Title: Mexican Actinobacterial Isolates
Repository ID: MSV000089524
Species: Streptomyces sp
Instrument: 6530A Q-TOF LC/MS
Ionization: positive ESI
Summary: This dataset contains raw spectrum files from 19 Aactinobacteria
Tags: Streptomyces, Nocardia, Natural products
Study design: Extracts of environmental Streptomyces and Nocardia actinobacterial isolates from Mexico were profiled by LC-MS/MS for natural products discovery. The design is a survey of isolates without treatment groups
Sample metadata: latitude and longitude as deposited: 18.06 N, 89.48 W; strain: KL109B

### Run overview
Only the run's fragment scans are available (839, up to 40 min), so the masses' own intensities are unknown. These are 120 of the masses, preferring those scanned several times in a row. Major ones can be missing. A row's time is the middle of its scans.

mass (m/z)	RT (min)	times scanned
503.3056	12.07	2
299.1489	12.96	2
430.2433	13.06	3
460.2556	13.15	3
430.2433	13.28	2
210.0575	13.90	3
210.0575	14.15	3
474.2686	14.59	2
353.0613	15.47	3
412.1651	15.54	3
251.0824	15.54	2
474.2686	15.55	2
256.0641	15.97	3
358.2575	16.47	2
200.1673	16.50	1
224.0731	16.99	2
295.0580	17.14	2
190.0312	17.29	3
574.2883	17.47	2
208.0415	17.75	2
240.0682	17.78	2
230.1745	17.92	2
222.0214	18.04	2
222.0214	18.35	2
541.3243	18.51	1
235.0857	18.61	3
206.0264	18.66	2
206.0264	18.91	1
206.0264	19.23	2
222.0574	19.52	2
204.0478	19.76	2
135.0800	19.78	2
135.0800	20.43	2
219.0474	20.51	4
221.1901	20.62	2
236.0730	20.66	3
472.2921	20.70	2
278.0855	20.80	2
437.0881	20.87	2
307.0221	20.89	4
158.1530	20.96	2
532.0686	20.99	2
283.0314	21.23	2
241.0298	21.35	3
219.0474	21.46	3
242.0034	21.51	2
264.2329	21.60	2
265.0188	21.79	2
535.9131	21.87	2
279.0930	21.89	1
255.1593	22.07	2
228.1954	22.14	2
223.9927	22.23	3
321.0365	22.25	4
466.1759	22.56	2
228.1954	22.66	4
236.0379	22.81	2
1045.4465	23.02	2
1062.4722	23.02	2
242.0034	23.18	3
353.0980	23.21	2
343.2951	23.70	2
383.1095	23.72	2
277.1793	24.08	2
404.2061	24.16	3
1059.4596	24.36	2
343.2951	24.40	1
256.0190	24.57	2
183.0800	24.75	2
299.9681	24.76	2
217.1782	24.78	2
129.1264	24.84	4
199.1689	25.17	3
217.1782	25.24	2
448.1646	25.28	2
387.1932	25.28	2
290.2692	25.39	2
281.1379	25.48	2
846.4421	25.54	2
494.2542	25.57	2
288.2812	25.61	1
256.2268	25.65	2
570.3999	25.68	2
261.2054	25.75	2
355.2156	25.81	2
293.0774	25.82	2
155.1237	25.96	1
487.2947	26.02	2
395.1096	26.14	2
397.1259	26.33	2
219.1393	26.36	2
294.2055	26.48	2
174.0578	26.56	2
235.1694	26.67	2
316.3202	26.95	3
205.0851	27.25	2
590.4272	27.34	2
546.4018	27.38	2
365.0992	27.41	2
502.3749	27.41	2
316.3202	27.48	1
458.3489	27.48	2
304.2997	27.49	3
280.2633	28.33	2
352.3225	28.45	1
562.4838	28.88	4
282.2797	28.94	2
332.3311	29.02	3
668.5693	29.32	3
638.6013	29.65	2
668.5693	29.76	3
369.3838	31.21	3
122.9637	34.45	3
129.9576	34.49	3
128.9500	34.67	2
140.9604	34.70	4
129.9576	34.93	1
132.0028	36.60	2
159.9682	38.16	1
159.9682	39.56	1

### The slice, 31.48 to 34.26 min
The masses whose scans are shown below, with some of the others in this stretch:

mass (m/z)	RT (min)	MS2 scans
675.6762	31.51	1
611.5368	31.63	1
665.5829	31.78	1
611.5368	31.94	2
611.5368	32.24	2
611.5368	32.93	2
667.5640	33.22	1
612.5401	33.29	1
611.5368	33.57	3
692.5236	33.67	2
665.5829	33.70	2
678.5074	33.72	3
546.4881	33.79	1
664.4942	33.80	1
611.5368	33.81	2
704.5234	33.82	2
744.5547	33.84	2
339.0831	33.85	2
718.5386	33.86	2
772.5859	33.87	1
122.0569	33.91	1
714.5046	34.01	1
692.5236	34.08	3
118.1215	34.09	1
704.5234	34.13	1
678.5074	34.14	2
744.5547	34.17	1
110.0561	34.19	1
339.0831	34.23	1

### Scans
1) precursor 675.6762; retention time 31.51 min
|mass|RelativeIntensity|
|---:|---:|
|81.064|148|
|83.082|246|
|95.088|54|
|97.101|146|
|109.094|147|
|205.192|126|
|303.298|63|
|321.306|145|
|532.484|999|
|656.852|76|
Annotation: Ion formula C44H87N2O2+; adduct and structure open. This scan alone may not settle the call. Much of the strong signal is not assigned to this ion.

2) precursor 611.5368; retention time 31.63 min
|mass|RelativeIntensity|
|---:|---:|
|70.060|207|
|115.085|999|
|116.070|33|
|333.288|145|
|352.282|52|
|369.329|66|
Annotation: Fragments: 333.288 C21H37N2O+, 115.085 C5H11N2O+. [M+H]+ of C36H70N2O5; probably NAOrn 15:0/16:0, CCCCCCCCCCCCCCC(=O)OC(CCCCCCCC)CCCCCCC(=O)NC(CCCN)C(=O)O or a near isomer.

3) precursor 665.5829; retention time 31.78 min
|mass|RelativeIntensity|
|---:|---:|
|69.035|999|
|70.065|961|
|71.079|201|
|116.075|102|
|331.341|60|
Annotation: Fragments: 70.065 C4H8N+, 69.035 C4H5O+. Tentative composition C40H77N2O5+.

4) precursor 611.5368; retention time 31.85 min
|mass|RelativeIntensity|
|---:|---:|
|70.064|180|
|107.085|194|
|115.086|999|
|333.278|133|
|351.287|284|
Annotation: Likely formula C36H70N2O5 ([M+H]+, ion C36H71N2O5+). Likely class: Carboxylic acids and derivatives.
Structure candidates for C36H70N2O5 [M+H]+, most likely first: 5-amino-2-(7-henicosanoyloxydecanoylamino)pentanoic acid, CCCCCCCCCCCCCCCCCCCCC(=O)OC(CCC)CCCCCC(=O)NC(CCCN)C(=O)O: 0.18; CCCCCCCCCCCCCCCCC(=O)OC(CCCCCC)CCCCCCC(=O)NC(CCCN)C(=O)O: 0.12; CCCCCCCCCCCCCCCC(=O)OC(CCCCCCC)CCCCCCC(=O)NC(CCCN)C(=O)O: 0.11; 5-amino-2-(9-decanoyloxyhenicosanoylamino)pentanoic acid, CCCCCCCCCCCCC(CCCCCCCC(=O)NC(CCCN)C(=O)O)OC(=O)CCCCCCCCC: 0.09; NAOrn 15:0/16:0, CCCCCCCCCCCCCCC(=O)OC(CCCCCCCC)CCCCCCC(=O)NC(CCCN)C(=O)O: 0.08; not listed: 0.42

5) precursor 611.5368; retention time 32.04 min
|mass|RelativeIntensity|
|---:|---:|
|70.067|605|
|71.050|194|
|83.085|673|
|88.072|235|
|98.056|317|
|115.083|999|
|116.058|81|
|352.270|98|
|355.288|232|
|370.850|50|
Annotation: Peaks explained: 83.085 C6H11+, 71.050 C4H7O+, 70.067 C4H8N+. Tentative composition C36H71N2O5+.

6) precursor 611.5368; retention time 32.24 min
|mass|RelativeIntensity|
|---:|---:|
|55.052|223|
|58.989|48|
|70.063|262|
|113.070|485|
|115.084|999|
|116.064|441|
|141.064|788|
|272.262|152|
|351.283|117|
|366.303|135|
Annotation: Ion formula C36H71N2O5+; adduct and structure open. This scan alone may not settle the call.

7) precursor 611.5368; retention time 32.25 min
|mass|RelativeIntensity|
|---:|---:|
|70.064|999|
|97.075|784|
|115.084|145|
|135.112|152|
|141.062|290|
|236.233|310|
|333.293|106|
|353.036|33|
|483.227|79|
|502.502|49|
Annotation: Likely formula C36H70N2O5 ([M+H]+, ion C36H71N2O5+). Likely class: Carboxylic acids and derivatives. This scan alone may not settle the call.
Structure candidates for C36H70N2O5 [M+H]+, most likely first: CCCCCCCCCCCCCCCC(=O)OC(CCCCCCC)CCCCCCC(=O)NC(CCCN)C(=O)O: 0.08; CCCCCCCCCCCCCCCC(=O)OC(CCCCCCCCCCCC)CC(=O)NC(CCCN)C(=O)O (in silico): 0.06; not listed: 0.86

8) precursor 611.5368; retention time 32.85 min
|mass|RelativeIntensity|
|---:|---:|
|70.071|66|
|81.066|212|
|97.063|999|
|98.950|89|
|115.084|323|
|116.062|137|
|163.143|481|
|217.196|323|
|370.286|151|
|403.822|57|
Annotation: Likely formula C36H70N2O5 ([M+H]+, ion C36H71N2O5+). This scan alone may not settle the call.
Structure candidates for C36H70N2O5 [M+H]+, most likely first: CCCCCCCCCCCCCCCC(=O)OC(CCCCCCC)CCCCCCC(=O)NC(CCCN)C(=O)O: 0.08; CCCCCCCCCCCCCCCC(=O)OC(CCCCCCCCCCCC)CC(=O)NC(CCCN)C(=O)O (in silico): 0.05; not listed: 0.87

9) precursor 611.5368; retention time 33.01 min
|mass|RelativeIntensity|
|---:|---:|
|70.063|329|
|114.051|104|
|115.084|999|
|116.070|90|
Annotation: Tentative composition C36H71N2O5+. This scan alone may not settle the call.

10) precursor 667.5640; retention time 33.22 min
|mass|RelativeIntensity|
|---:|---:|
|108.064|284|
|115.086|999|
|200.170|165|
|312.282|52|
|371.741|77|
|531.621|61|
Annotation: By mass alone: 115.086 C5H11N2O+, 108.064 C3H10NO3+.

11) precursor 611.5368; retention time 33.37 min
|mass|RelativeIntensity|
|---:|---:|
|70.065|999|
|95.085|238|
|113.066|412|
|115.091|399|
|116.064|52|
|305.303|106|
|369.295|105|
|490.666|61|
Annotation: Fragments: 95.085 C7H11+, 70.065 C4H8N+. Tentative composition C36H71N2O5+.
Structure candidates for C36H70N2O5 [M+H]+, most likely first: 5-amino-2-(9-decanoyloxyhenicosanoylamino)pentanoic acid, CCCCCCCCCCCCC(CCCCCCCC(=O)NC(CCCN)C(=O)O)OC(=O)CCCCCCCCC: 0.16; 5-amino-2-(7-henicosanoyloxydecanoylamino)pentanoic acid, CCCCCCCCCCCCCCCCCCCCC(=O)OC(CCC)CCCCCC(=O)NC(CCCN)C(=O)O: 0.06; 5-amino-2-(9-undecanoyloxyicosanoylamino)pentanoic acid, CCCCCCCCCCCC(CCCCCCCC(=O)NC(CCCN)C(=O)O)OC(=O)CCCCCCCCCC: 0.06; not listed: 0.72

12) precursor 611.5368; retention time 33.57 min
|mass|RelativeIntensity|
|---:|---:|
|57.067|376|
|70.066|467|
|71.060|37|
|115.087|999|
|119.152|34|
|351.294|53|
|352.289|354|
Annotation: [M+H]+ of C36H70N2O5; probably NAOrn 15:0/16:0, CCCCCCCCCCCCCCC(=O)OC(CCCCCCCC)CCCCCCC(=O)NC(CCCN)C(=O)O or a near isomer. Likely class: Carboxylic acids and derivatives.

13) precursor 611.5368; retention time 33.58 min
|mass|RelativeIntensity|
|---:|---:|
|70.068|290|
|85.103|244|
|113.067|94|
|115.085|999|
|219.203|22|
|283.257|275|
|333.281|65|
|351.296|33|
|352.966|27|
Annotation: Likely formula C36H70N2O5 ([M+H]+, ion C36H71N2O5+). This scan alone may not settle the call.
Structure candidates for C36H70N2O5 [M+H]+, most likely first: CCCCCCCCCCCCCCCC(=O)OC(CCCCCCC)CCCCCCC(=O)NC(CCCN)C(=O)O: 0.08; CCCCCCCCCCCCCCCC(=O)OC(CCCCCCCCCCCC)CC(=O)NC(CCCN)C(=O)O (in silico): 0.06; not listed: 0.86

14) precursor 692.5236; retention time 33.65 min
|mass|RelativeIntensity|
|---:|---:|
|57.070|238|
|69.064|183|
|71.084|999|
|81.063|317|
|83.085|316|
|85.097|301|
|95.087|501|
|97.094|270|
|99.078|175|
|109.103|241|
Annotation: Peaks explained: 109.103 C8H13+, 83.085 C6H11+, 71.084 C5H11+. Ion formula C37H75NO8P+; adduct and structure open. Likely class: Glycerophospholipids.

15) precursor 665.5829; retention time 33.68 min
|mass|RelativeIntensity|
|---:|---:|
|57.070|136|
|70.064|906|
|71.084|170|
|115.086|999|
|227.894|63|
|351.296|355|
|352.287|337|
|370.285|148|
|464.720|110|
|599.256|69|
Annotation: Assigned product ions: 351.296 C21H39N2O2+, 115.086 C5H11N2O+, 71.084 C5H11+, 70.064 C4H8N+. Likely formula C40H76N2O5 ([M+H]+, ion C40H77N2O5+).
Structure candidates for C40H76N2O5 [M+H]+, most likely first: CCCCCCCCCC=CCCCCCCCC(=O)OC(CCCCCCCC)CCCCCCC(=O)NC(CCCN)C(=O)O: 0.11; CCCCCCCCCCCCCC(CC(=O)NC(CCCN)C(=O)O)OC(=O)CCCCCCCCCC1CC1CCCCCC: 0.10; CCCCCCC=CCCCCCCCC(=O)OC(CCCCCCCCCC)CCCCCCCC(=O)NC(CCCN)C(=O)O: 0.08; CCCCCCCCC=CCCCC(CCCCCCCC(=O)NC(CCCN)C(=O)O)OC(=O)CCCCCCCCCCCC: 0.03; not listed: 0.68

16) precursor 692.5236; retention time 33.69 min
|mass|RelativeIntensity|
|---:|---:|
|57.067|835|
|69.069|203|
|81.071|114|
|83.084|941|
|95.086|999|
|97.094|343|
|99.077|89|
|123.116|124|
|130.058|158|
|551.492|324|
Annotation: Assigned ions: 123.116 C9H15+, 95.086 C7H11+, 83.084 C6H11+, 81.071 C6H9+, 69.069 C5H9+. Likely formula C37H71O8P ([M+NH4]+, ion C37H75NO8P+).

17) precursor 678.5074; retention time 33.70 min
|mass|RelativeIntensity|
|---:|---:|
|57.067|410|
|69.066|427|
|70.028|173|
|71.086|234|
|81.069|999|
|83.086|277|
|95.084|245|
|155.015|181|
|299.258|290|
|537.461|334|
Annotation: Peaks explained: 537.461 C30H66O5P+, 81.069 C6H9+. Likely formula C36H72NO8P ([M+H]+, ion C36H73NO8P+). Likely class: Glycerophospholipids.

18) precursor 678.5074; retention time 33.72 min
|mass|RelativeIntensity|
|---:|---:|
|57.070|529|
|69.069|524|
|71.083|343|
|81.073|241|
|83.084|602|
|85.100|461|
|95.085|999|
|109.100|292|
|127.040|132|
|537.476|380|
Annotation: Fragment formulas: 95.085 C7H11+, 83.084 C6H11+, 57.070 C4H9+. Likely formula C36H72NO8P ([M+H]+, ion C36H73NO8P+). Likely class: Glycerophospholipids.

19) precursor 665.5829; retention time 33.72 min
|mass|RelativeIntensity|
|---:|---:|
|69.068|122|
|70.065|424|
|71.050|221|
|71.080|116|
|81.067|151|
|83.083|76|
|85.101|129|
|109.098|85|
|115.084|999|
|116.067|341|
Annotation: Likely formula C40H76N2O5 ([M+H]+, ion C40H77N2O5+).

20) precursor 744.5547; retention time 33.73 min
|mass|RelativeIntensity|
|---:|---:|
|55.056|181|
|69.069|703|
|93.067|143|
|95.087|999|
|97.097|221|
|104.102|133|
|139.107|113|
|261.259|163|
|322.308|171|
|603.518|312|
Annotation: Assigned product ions: 95.087 C7H11+, 69.069 C5H9+, 55.056 C4H7+. Ion formula C41H79NO8P+; adduct and structure open. Likely class: Glycerophospholipids.

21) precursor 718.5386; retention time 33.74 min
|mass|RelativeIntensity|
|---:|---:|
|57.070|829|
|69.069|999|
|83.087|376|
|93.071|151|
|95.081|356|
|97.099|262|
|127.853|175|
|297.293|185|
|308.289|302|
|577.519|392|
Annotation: Fragment formulas: 69.069 C5H9+, 57.070 C4H9+. phosphatidylethanolamine; PE 34:1; C39H76NO8P; [M+H]+.

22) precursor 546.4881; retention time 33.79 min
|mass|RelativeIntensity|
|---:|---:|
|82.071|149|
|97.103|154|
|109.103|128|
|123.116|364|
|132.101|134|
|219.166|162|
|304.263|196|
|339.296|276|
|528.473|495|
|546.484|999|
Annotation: Precursor loses H2O to 528.473. Fragment formulas: 528.473 C35H62NO2+, 304.263 C20H34NO+, 123.116 C9H15+, 97.103 C7H13+. Tentative composition C35H64NO3+.

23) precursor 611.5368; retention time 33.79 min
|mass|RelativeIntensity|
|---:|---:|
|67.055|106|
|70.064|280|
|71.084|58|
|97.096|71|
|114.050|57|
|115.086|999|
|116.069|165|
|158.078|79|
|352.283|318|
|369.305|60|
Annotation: Assigned product ions: 352.283 C21H38NO3+, 116.069 C5H10NO2+, 115.086 C5H11N2O+, 70.064 C4H8N+. [M+H]+ of C36H70N2O5; probably NAOrn 15:0/16:0, CCCCCCCCCCCCCCC(=O)OC(CCCCCCCC)CCCCCCC(=O)NC(CCCN)C(=O)O or a near isomer. Likely class: Carboxylic acids and derivatives.

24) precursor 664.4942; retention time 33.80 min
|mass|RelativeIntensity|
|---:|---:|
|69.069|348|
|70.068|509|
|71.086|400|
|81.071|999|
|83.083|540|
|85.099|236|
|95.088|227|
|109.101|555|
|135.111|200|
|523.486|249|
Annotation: Fragments: 109.101 C8H13+, 81.071 C6H9+, 71.086 C5H11+, 69.069 C5H9+. Likely formula C35H70NO8P ([M+H]+, ion C35H71NO8P+). Likely class: Glycerophospholipids.

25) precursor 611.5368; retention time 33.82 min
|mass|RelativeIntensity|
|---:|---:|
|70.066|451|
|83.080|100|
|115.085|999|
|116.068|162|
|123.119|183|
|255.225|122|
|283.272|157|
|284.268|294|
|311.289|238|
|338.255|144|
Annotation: Likely formula C36H70N2O5 ([M+H]+, ion C36H71N2O5+). Likely class: Carboxylic acids and derivatives. This scan alone may not settle the call.
Structure candidates for C36H70N2O5 [M+H]+, most likely first: CCCCCCCCCCCCCCCC(=O)OC(CCCCCCC)CCCCCCC(=O)NC(CCCN)C(=O)O: 0.08; CCCCCCCCCCCCCCCC(=O)OC(CCCCCCCCCCCC)CC(=O)NC(CCCN)C(=O)O (in silico): 0.06; not listed: 0.86

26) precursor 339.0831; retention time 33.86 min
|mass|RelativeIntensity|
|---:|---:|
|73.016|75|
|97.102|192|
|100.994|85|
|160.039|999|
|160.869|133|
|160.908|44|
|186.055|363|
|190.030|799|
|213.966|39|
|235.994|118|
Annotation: Formula candidates: C14H15N2O8+, score 0.68; C15H19N2O3S2+, score 0.18. If right, neutral C14H14N2O8, [M+H]+. Under C14H15N2O8+: peaks explained: 186.055 C11H8NO2+, 160.039 C9H6NO2+.

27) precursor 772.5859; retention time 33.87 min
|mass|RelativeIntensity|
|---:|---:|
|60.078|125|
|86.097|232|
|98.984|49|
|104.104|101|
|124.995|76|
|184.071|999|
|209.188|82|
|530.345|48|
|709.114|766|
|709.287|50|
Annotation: Fragments: 184.071 C5H15NO4P+, 86.097 C5H12N+. Ion formula C43H83NO8P+; adduct and structure open. Likely class: Glycerophospholipids.

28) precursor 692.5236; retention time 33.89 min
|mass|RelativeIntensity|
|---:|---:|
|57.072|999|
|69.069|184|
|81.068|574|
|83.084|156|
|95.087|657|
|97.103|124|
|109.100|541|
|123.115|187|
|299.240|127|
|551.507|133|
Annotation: Precursor loses C2H8NO4P to 551.507. Peaks explained: 551.507 C35H67O4+, 109.100 C8H13+, 97.103 C7H13+, 95.087 C7H11+, 83.084 C6H11+, 69.069 C5H9+. Ion formula C37H75NO8P+; adduct and structure open. Likely class: Glycerophospholipids.

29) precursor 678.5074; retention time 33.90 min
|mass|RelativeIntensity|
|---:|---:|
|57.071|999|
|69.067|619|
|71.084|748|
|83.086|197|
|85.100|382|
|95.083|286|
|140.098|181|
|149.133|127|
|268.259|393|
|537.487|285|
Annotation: Assigned product ions: 537.487 C34H65O4+, 95.083 C7H11+, 85.100 C6H13+, 83.086 C6H11+, 71.084 C5H11+, 57.071 C4H9+. Ion formula C36H73NO8P+; adduct and structure open. Likely class: Glycerophospholipids.

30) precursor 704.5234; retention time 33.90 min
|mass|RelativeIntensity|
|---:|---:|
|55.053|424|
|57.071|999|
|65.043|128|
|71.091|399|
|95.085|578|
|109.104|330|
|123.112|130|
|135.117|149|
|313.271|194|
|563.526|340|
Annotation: Fragment formulas: 95.085 C7H11+, 57.071 C4H9+, 55.053 C4H7+. Tentative composition C38H75NO8P+. Likely class: Glycerophospholipids.

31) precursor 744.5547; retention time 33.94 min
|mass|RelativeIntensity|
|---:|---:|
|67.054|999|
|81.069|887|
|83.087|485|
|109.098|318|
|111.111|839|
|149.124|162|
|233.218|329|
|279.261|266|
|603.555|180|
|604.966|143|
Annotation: Fragments: 83.087 C6H11+, 81.069 C6H9+, 67.054 C5H7+. Likely formula C41H75O8P ([M+NH4]+, ion C41H79NO8P+). Likely class: Glycerophospholipids.

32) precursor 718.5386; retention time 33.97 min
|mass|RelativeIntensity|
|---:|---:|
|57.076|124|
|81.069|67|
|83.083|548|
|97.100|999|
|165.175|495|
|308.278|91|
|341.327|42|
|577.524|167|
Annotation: Precursor loses C2H8NO4P to 577.524. Assigned ions: 577.524 C37H69O4+, 97.100 C7H13+. Tentative composition C39H77NO8P+. Likely class: Glycerophospholipids.

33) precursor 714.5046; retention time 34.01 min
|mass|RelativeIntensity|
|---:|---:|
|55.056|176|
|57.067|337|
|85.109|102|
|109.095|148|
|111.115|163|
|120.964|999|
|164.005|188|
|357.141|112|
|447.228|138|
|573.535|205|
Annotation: Fragments: 573.535 C35H74O3P+, 111.115 C8H15+, 55.056 C4H7+. Tentative composition C37H74NNaO8P+. Much of the strong signal is not assigned to this ion.

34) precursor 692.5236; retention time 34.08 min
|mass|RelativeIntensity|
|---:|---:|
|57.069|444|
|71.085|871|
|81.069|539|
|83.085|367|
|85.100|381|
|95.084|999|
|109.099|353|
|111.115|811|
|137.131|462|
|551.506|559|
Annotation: Fragments: 111.115 C8H15+, 95.084 C7H11+, 71.085 C5H11+. Lipid: PE 32:0 (C37H74NO8P, [M+H]+).

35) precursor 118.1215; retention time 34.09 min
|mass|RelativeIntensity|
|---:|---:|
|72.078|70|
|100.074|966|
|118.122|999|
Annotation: Ion formula C6H16NO+; adduct and structure open. This scan alone may not settle the call.

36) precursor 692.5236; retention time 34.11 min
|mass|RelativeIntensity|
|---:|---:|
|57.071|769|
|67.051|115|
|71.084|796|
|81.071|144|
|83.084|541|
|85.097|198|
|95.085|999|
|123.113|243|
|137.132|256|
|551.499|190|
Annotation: Assigned ions: 95.085 C7H11+, 83.084 C6H11+, 71.084 C5H11+, 57.071 C4H9+. Ion formula C37H75NO8P+; adduct and structure open. Likely class: Glycerophospholipids.

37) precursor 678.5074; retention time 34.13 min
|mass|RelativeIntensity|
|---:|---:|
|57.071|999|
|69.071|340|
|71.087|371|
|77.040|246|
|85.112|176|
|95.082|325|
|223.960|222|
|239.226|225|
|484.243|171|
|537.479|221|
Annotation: Fragment formulas: 77.040 C6H5+, 71.087 C5H11+, 69.071 C5H9+, 57.071 C4H9+. Ion formula C36H73NO8P+; adduct and structure open. Likely class: Glycerophospholipids.

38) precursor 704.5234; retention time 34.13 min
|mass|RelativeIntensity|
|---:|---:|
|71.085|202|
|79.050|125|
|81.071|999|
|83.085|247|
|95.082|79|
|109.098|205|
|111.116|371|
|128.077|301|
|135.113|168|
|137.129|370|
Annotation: Assigned product ions: 111.116 C8H15+, 83.085 C6H11+, 81.071 C6H9+. Tentative composition C38H75NO8P+. Likely class: Glycerophospholipids.

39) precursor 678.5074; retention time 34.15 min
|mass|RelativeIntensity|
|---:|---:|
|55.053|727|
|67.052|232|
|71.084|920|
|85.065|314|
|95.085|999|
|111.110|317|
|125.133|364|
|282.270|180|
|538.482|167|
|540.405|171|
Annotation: Tentative composition C36H73NO8P+. Likely class: Glycerophospholipids. This scan alone may not settle the call.

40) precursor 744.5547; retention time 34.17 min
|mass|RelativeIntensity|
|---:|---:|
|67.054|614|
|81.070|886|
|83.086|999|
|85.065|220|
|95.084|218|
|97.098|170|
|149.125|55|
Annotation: Peaks explained: 95.084 C7H11+, 85.065 C5H9O+, 83.086 C6H11+, 81.070 C6H9+, 67.054 C5H7+. Tentative composition C41H79NO8P+. Likely class: Glycerophospholipids.

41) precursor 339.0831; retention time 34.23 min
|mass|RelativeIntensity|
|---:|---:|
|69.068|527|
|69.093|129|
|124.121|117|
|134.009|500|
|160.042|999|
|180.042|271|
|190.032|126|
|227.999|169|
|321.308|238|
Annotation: Assigned product ions: 190.032 C10H8NOS+, 160.042 C6H10NO2S+, 134.009 C4H8NS2+, 69.068 C5H9+. Tentative composition C15H19N2O3S2+.
Structure candidates for C15H18N2O3S2 [M+H]+, most likely first: Thiazostatin B, CN1C(C2CSC(c3ccccc3O)=N2)SCC1(C)C(=O)O: 0.43; not listed: 0.57

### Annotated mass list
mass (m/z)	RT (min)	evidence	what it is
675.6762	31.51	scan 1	probably C44H87N2O2+ (the spectrum may be mixed)
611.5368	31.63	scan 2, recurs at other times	likely NAOrn 15:0/16:0 or an isomer, C36H70N2O5 [M+H]+ (perhaps background, or a peak's tail)
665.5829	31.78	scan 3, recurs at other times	tentatively C40H77N2O5+ (perhaps background, or a peak's tail)
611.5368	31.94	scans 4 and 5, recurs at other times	probably C36H70N2O5 [M+H]+ (perhaps background, or a peak's tail)
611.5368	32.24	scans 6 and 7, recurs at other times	probably C36H70N2O5 [M+H]+ (perhaps background, or a peak's tail)
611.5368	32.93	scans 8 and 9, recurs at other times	probably C36H70N2O5 [M+H]+ (perhaps background, or a peak's tail)
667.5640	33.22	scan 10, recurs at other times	not assigned (perhaps background, or a peak's tail)
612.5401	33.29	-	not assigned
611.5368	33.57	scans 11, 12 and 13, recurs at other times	likely NAOrn 15:0/16:0 or an isomer, C36H70N2O5 [M+H]+ (perhaps background, or a peak's tail)
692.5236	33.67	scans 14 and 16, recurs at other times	probably C37H71O8P [M+NH4]+ (perhaps background, or a peak's tail)
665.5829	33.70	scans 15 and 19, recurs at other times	probably C40H76N2O5 [M+H]+ (perhaps background, or a peak's tail)
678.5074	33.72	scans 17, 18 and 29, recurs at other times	probably C36H72NO8P [M+H]+ (perhaps background, or a peak's tail)
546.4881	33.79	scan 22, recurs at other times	tentatively C35H64NO3+ (perhaps background, or a peak's tail)
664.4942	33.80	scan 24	probably C35H70NO8P [M+H]+
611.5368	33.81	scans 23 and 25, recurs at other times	likely NAOrn 15:0/16:0 or an isomer, C36H70N2O5 [M+H]+ (perhaps background, or a peak's tail)
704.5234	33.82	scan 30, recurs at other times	tentatively C38H75NO8P+ (perhaps background, or a peak's tail)
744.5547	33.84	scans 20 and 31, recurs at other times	probably C41H75O8P [M+NH4]+ (perhaps background, or a peak's tail)
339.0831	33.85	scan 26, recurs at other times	not assigned (perhaps background, or a peak's tail)
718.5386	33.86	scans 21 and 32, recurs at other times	PE 34:1, C39H76NO8P [M+H]+ (perhaps background, or a peak's tail)
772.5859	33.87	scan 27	C43H83NO8P+
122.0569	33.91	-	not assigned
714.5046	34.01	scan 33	tentatively C37H74NNaO8P+ (the spectrum may be mixed)
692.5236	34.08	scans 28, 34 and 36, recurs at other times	PE 32:0, C37H74NO8P [M+H]+ (perhaps background, or a peak's tail)
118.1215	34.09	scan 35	probably C6H16NO+
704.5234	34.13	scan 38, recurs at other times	tentatively C38H75NO8P+ (perhaps background, or a peak's tail)
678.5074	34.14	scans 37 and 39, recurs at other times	C36H73NO8P+ (perhaps background, or a peak's tail)
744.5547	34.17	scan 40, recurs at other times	tentatively C41H79NO8P+ (perhaps background, or a peak's tail)
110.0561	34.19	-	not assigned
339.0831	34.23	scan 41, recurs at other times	tentatively C15H19N2O3S2+ (perhaps background, or a peak's tail)